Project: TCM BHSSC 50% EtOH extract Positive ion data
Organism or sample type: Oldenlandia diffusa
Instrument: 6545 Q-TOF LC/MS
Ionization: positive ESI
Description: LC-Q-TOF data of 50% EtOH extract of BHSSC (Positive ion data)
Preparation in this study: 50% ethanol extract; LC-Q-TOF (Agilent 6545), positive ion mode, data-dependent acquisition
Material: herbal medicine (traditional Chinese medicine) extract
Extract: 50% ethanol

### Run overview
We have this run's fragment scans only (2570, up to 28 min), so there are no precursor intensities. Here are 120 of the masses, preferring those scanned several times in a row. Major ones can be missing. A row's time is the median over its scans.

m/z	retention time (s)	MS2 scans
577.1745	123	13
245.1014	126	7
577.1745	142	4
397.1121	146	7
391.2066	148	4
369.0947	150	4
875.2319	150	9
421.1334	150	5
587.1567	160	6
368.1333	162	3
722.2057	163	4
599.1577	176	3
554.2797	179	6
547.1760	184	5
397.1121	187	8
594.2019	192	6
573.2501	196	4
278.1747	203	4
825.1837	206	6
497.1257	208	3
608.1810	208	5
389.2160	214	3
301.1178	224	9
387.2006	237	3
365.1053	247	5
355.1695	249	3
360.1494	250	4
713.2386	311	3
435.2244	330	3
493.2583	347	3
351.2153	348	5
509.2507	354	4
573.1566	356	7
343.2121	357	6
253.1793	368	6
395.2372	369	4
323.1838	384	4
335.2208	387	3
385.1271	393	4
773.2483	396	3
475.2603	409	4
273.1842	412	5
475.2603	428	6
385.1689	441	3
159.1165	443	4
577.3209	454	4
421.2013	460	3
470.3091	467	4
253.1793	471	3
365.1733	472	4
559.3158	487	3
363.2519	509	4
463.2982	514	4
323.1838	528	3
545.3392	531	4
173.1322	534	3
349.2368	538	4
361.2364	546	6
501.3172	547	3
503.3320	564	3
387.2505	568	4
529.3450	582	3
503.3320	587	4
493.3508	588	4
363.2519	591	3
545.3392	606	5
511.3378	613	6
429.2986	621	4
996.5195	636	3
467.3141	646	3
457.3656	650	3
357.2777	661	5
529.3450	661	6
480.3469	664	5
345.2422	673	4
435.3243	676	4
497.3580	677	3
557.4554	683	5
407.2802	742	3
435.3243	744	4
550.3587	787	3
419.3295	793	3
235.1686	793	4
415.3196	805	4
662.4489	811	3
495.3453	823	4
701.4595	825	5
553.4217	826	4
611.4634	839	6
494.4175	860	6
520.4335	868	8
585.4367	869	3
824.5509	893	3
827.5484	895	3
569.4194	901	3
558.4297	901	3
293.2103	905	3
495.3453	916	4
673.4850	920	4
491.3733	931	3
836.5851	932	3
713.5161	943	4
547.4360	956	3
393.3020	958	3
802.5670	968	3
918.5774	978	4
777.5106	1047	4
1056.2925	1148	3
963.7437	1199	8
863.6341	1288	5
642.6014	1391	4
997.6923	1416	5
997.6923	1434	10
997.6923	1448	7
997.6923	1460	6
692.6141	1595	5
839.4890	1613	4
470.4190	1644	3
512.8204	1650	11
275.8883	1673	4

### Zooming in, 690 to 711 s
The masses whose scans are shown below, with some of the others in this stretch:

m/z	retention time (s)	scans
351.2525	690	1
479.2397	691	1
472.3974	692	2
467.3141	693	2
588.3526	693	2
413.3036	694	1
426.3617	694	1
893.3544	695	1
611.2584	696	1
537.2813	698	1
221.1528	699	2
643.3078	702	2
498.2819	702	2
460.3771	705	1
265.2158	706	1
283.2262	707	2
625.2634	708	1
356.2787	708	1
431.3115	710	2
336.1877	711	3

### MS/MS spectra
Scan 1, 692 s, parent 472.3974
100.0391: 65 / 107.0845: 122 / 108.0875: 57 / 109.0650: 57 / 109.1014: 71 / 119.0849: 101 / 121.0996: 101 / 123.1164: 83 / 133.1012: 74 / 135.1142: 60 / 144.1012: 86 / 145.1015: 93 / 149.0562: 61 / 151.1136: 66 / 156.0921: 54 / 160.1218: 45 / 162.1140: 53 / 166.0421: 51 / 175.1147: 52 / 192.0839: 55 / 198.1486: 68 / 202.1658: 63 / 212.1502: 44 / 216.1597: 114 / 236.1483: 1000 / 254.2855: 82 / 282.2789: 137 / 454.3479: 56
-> Candidate ion formulas, none certain: C27H54NO5+ 0.52. If C27H54NO5+: peaks explained: 282.2789 C18H36NO+, 254.2855 C17H36N+, 236.1483 C10H22NO5+, 216.1597 C11H22NO3+, 198.1486 C11H20NO2+, 145.1015 C11H13+, 133.1012 C10H13+, 123.1164 C9H15+, 121.0996 C9H13+, 119.0849 C9H11+, 109.1014 C8H13+, 109.0650 C7H9O+, 107.0845 C8H11+. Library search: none.

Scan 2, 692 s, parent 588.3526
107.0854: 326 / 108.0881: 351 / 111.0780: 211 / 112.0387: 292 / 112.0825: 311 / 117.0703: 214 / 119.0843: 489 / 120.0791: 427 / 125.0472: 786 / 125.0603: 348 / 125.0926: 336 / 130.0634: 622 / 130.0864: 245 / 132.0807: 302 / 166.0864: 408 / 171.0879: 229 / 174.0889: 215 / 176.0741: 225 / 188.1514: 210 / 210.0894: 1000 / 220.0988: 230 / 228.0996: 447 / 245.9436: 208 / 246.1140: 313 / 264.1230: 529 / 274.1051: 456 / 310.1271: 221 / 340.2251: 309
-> Small ions: 132.0807 C9H10N+, 125.0603 C7H9O2+, 117.0703 C9H9+, 107.0854 C8H11+. Formula: undetermined. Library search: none.

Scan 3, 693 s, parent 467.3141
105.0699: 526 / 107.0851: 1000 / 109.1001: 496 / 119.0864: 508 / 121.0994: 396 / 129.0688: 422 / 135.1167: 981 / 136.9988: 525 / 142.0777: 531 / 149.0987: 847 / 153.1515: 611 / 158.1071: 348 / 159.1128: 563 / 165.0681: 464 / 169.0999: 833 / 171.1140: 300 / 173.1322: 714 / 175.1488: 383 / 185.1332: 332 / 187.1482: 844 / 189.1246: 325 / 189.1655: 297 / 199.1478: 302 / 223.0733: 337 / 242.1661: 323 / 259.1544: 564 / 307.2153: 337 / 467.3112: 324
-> Best ion formula, uncertain: C30H43O4+. A better scan would help confirm this.
Peak assignments:
  105.0699 = C8H9+
  107.0851 = C8H11+
  109.1001 = C8H13+
  119.0864 = C9H11+
  121.0994 = C9H13+
  129.0688 = C10H9+
  135.1167 = C10H15+
  165.0681 = C13H9+
  169.0999 = C13H13+
  173.1322 = C13H17+
  175.1488 = C13H19+
  185.1332 = C14H17+
  187.1482 = C14H19+
  199.1478 = C15H19+
  223.0733 = C15H11O2+
  467.3112 = C30H43O4+ precursor

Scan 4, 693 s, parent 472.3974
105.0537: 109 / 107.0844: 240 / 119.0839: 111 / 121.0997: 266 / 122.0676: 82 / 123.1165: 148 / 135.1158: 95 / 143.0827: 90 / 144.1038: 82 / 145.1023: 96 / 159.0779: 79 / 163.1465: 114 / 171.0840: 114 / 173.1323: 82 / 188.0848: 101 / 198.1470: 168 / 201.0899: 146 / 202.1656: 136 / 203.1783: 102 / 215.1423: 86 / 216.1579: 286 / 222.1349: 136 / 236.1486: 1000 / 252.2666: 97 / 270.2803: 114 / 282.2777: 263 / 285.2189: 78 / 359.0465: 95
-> Small ions: 173.1323 C13H17+, 123.1165 C9H15+, 105.0537 C4H9O3+. Candidate ion formulas, none certain: C27H54NO5+ 0.49. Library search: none.

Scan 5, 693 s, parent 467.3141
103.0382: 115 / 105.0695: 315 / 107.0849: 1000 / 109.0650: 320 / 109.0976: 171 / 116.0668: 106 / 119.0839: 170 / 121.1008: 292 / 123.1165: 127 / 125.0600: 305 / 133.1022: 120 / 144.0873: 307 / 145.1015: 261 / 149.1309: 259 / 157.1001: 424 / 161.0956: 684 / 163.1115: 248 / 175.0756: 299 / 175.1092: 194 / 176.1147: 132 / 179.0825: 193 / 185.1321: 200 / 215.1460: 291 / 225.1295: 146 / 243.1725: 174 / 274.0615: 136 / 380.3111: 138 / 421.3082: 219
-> Best ion formula, uncertain: C30H43O4+.
Peak assignments:
  103.0382 = C4H7O3+
  105.0695 = C8H9+
  107.0849 = C8H11+
  109.0650 = C7H9O+
  119.0839 = C9H11+
  121.1008 = C9H13+
  123.1165 = C9H15+
  125.0600 = C7H9O2+
  145.1015 = C11H13+
  149.1309 = C11H17+
  157.1001 = C12H13+
  161.0956 = C11H13O+
  163.1115 = C11H15O+
  175.0756 = C11H11O2+
  185.1321 = C14H17+
  243.1725 = C17H23O+
  421.3082 = C29H41O2+ (CH2O2 lost)

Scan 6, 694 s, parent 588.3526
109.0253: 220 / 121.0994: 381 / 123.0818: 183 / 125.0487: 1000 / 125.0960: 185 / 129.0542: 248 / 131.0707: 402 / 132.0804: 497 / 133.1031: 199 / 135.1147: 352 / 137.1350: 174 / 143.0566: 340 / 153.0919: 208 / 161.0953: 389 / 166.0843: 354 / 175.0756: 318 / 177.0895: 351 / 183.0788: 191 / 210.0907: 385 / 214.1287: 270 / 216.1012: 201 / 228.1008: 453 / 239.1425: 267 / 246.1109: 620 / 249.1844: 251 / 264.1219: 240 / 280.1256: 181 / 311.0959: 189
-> Small ions: 153.0919 C9H13O2+, 132.0804 C9H10N+. Formula: undetermined. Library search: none.

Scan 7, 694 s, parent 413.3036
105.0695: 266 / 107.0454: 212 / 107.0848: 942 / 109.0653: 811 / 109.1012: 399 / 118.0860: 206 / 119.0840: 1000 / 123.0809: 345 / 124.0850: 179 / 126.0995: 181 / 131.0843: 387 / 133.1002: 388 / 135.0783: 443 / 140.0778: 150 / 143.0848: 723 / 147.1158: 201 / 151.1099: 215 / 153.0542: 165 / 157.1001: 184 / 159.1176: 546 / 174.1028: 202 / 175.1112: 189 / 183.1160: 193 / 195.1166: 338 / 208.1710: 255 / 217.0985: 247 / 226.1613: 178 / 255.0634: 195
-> Best ion formula, uncertain: C27H41O3+.
Peak assignments:
  105.0695 = C8H9+
  107.0848 = C8H11+
  109.0653 = C7H9O+
  109.1012 = C8H13+
  119.0840 = C9H11+
  123.0809 = C8H11O+
  131.0843 = C10H11+
  133.1002 = C10H13+
  143.0848 = C11H11+
  147.1158 = C11H15+
  151.1099 = C10H15O+
  153.0542 = C8H9O3+
  157.1001 = C12H13+
  159.1176 = C12H15+
  175.1112 = C12H15O+
  183.1160 = C14H15+
  195.1166 = C15H15+
  217.0985 = C17H13+
Possible structures for C27H40O3 [M+H]+ (probability):
  Calcipotriol, C=C1C(=CC=C2CCCC3(C)C2CCC3C(C)C=CC(O)C2CC2)CC(O)CC1O 0.09
  C=C1C(=CC=C2CCCC3(C)C2CCC3C(C)CC#CC(C)(C)O)CC(O)CC1O 0.05
  not listed 0.86

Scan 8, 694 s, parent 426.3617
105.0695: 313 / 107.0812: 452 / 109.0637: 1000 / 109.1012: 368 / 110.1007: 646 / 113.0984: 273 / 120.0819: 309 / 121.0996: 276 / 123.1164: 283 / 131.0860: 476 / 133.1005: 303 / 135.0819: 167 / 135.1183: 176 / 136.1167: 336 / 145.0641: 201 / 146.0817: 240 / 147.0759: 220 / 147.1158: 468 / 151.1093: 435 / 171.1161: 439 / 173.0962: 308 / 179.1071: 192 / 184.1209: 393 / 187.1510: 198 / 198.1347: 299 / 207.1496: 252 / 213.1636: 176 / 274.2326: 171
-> Small ions: 133.1005 C10H13+, 131.0860 C10H11+, 123.1164 C9H15+, 109.1012 C8H13+, 105.0695 C8H9+. Formula: undetermined. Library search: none.

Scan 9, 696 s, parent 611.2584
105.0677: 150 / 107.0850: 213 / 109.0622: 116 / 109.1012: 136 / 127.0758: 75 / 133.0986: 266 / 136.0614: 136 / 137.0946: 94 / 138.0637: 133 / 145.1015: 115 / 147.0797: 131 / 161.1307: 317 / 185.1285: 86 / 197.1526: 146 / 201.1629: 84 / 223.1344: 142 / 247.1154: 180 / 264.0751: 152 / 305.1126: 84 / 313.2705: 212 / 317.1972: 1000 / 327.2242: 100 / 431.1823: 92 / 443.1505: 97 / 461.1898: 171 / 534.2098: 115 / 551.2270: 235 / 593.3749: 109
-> Small ions: 145.1015 C11H13+, 127.0758 C7H11O2+, 109.1012 C8H13+, 107.0850 C8H11+. Formula: undetermined. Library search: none.

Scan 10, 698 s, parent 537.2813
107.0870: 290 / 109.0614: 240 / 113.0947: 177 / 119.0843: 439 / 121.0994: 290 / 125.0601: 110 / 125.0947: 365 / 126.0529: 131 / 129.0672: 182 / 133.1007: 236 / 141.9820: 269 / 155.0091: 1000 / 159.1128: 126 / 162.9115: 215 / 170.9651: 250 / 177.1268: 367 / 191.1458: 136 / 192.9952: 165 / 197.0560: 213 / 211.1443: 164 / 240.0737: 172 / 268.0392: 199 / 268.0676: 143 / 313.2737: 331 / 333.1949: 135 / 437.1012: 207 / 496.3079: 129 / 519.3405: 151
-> Small ions: 133.1007 C10H13+. Formula: undetermined. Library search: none.

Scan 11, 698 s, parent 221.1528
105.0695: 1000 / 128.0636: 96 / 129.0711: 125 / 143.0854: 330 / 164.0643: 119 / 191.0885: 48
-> Likely formula C14H20O2 ([M+H]+, ion C14H21O2+).
Peak assignments:
  105.0695 = C8H9+
  143.0854 = C11H11+
Possible structures for C14H20O2 [M+H]+ (probability):
  2-Phenylethyl hexanoate, CCCCCC(=O)OCCc1ccccc1 0.14
  not listed 0.86

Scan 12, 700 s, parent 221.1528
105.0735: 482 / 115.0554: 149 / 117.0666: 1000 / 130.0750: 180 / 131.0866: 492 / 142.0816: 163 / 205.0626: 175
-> The ion is C14H21O2+. A better scan would help confirm this. Some main peaks are unassigned, so the spectrum may be mixed.

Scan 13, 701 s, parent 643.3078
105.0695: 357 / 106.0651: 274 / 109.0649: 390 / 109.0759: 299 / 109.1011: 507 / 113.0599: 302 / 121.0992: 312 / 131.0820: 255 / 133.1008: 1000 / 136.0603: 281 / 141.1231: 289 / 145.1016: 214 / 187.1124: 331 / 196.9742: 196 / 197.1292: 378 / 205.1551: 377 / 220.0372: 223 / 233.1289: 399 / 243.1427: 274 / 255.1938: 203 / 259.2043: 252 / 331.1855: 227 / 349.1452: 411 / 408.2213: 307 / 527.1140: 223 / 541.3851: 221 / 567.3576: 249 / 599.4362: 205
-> Likely formula C30H52O12 ([M+K]+, ion C30H52KO12+). This ion alone may not settle the call.
Peak assignments:
  105.0695 = C8H9+
  109.0649 = C7H9O+
  109.1011 = C8H13+
  113.0599 = C6H9O2+
  133.1008 = C10H13+
  145.1016 = C11H13+
  187.1124 = C13H15O+
  197.1292 = C10H22KO+
  233.1289 = C13H22KO+
  255.1938 = C15H27O3+
  259.2043 = C18H27O+
  331.1855 = C15H32KO5+

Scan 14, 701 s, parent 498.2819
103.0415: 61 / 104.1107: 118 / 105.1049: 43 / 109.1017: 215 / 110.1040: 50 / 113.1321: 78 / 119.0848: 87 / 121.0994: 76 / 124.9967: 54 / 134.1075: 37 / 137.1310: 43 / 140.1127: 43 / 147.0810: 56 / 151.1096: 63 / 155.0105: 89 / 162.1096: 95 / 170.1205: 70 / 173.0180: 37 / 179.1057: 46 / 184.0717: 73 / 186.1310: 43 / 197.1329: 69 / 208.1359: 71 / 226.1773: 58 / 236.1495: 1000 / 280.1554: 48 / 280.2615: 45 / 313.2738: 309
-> Probably LPS 16:0, C22H44NO9P, as [M+H]+.
Peak assignments:
  109.1017 = C8H13+
  113.1321 = C8H17+
  119.0848 = C9H11+
  121.0994 = C9H13+
  137.1310 = C10H17+
  147.0810 = C10H11O+
  155.0105 = C3H8O5P+
  179.1057 = C11H15O2+
  184.0717 = C5H15NO4P+
  197.1329 = C15H17+
  236.1495 = C10H22NO5+
  280.2615 = C18H34NO+
  313.2738 = C19H37O3+

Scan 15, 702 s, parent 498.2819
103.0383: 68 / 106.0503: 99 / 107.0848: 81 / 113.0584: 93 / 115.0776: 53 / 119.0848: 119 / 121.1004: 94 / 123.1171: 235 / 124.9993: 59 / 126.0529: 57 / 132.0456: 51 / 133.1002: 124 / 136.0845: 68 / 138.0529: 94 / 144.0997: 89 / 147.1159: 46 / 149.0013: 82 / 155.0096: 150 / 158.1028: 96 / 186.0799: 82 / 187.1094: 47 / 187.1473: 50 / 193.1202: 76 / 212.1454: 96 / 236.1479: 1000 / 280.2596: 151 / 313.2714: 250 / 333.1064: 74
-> Probably LPS 16:0, C22H44NO9P, as [M+H]+.
Peak assignments:
  103.0383 = C4H7O3+
  106.0503 = C3H8NO3+
  107.0848 = C8H11+
  113.0584 = C6H9O2+
  119.0848 = C9H11+
  121.1004 = C9H13+
  123.1171 = C9H15+
  124.9993 = C2H6O4P+
  133.1002 = C10H13+
  147.1159 = C11H15+
  155.0096 = C3H8O5P+
  187.1094 = C13H15O+
  187.1473 = C14H19+
  193.1202 = C12H17O2+
  236.1479 = C10H22NO5+
  313.2714 = C19H37O3+

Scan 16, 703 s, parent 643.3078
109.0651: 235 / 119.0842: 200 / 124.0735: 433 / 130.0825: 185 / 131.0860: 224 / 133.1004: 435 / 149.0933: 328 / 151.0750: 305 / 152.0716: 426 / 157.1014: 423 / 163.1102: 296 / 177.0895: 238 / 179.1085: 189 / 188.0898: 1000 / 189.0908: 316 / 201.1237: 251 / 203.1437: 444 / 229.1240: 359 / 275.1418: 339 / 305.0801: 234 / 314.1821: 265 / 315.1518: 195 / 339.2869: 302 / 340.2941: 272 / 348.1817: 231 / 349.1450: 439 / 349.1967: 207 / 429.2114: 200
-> Best ion formula, uncertain: C30H52KO12+. This ion alone may not settle the call.
Peak assignments:
  109.0651 = C7H9O+
  119.0842 = C9H11+
  131.0860 = C10H11+
  133.1004 = C10H13+
  151.0750 = C9H11O2+
  157.1014 = C12H13+
  163.1102 = C11H15O+
  177.0895 = C11H13O2+
  203.1437 = C14H19O+
  315.1518 = C21H24K+
  339.2869 = C21H39O3+
  429.2114 = C21H33O9+

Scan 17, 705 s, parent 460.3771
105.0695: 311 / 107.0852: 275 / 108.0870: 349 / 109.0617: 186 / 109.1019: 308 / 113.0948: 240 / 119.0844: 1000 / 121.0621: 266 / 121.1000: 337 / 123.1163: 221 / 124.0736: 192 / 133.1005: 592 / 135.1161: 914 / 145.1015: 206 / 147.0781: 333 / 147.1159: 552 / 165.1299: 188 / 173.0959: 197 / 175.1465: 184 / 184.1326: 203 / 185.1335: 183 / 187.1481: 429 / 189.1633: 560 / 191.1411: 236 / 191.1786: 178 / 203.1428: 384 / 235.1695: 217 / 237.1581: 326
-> Best ion formula, uncertain: C29H50NO3+.
Peak assignments:
  105.0695 = C8H9+
  107.0852 = C8H11+
  109.1019 = C8H13+
  113.0948 = C7H13O+
  119.0844 = C9H11+
  121.1000 = C9H13+
  123.1163 = C9H15+
  133.1005 = C10H13+
  135.1161 = C10H15+
  145.1015 = C11H13+
  147.1159 = C11H15+
  173.0959 = C12H13O+
  175.1465 = C13H19+
  184.1326 = C10H18NO2+
  187.1481 = C14H19+
  189.1633 = C14H21+
  191.1411 = C13H19O+
  191.1786 = C14H23+
  203.1428 = C14H19O+
  235.1695 = C15H23O2+

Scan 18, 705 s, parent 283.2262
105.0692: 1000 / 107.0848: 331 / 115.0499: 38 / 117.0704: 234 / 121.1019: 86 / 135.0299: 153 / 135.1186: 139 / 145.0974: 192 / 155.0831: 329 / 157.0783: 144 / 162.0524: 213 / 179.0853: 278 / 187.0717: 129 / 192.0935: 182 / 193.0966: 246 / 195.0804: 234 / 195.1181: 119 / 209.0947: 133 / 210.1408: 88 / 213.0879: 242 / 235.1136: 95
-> Small ions: 121.1019 C9H13+. Formula: undetermined. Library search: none.

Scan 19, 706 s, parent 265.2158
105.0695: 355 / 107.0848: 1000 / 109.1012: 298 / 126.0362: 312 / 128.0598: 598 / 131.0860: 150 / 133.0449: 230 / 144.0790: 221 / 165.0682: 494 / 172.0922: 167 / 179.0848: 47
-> Small ions: 109.1012 C8H13+, 105.0695 C8H9+. Formula: undetermined. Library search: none.

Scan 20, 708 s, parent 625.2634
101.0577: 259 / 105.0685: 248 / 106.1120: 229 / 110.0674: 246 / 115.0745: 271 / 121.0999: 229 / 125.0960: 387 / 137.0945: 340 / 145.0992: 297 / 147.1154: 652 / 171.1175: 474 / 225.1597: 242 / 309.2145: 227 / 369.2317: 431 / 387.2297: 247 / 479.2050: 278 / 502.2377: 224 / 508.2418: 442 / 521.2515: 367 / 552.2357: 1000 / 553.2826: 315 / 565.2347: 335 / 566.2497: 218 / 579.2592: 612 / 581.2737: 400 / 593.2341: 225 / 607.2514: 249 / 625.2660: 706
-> Mass differences fit H2O to 607.2514, CO2 to 581.2737, CH2O2 to 579.2592, C6H10O4 to 479.2050. Candidate ion formulas, none certain: C35H37N4O7+ 0.11. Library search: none.

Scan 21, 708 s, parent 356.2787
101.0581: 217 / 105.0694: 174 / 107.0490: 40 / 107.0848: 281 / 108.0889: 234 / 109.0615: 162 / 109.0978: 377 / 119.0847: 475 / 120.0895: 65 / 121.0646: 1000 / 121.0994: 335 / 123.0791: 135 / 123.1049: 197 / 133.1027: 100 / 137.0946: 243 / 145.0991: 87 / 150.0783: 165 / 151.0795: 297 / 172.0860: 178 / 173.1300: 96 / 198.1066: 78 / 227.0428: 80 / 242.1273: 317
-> The ion is C20H38NO4+.
Peak assignments:
  101.0581 = C5H9O2+
  105.0694 = C8H9+
  107.0490 = C7H7O+
  107.0848 = C8H11+
  119.0847 = C9H11+
  121.0646 = C8H9O+
  121.0994 = C9H13+
  123.0791 = C8H11O+
  137.0946 = C9H13O+

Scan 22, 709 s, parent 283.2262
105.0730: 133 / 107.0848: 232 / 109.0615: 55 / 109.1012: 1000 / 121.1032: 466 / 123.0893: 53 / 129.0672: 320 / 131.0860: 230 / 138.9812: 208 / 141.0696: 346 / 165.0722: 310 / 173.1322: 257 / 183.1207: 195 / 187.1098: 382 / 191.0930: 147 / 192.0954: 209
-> Small ions: 109.1012 C8H13+. Formula: undetermined. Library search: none.

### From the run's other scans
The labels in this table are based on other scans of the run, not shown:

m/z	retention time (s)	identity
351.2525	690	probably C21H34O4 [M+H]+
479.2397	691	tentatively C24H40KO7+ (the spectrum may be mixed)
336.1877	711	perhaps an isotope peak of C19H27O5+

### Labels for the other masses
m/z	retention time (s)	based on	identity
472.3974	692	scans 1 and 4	unlabelled
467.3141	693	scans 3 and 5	tentatively C30H43O4+
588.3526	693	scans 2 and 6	unlabelled
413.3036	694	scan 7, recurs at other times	tentatively C27H41O3+ (perhaps background, or a peak's tail)
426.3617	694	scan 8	unlabelled
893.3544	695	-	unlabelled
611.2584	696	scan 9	unlabelled
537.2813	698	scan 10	unlabelled
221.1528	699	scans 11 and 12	probably C14H20O2 [M+H]+
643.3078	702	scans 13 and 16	probably C30H52O12 [M+K]+
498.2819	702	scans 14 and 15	likely LPS 16:0, C22H44NO9P [M+H]+
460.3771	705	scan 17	tentatively C29H50NO3+
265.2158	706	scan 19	unlabelled
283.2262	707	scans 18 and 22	unlabelled
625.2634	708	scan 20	unlabelled
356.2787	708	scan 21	C20H38NO4+
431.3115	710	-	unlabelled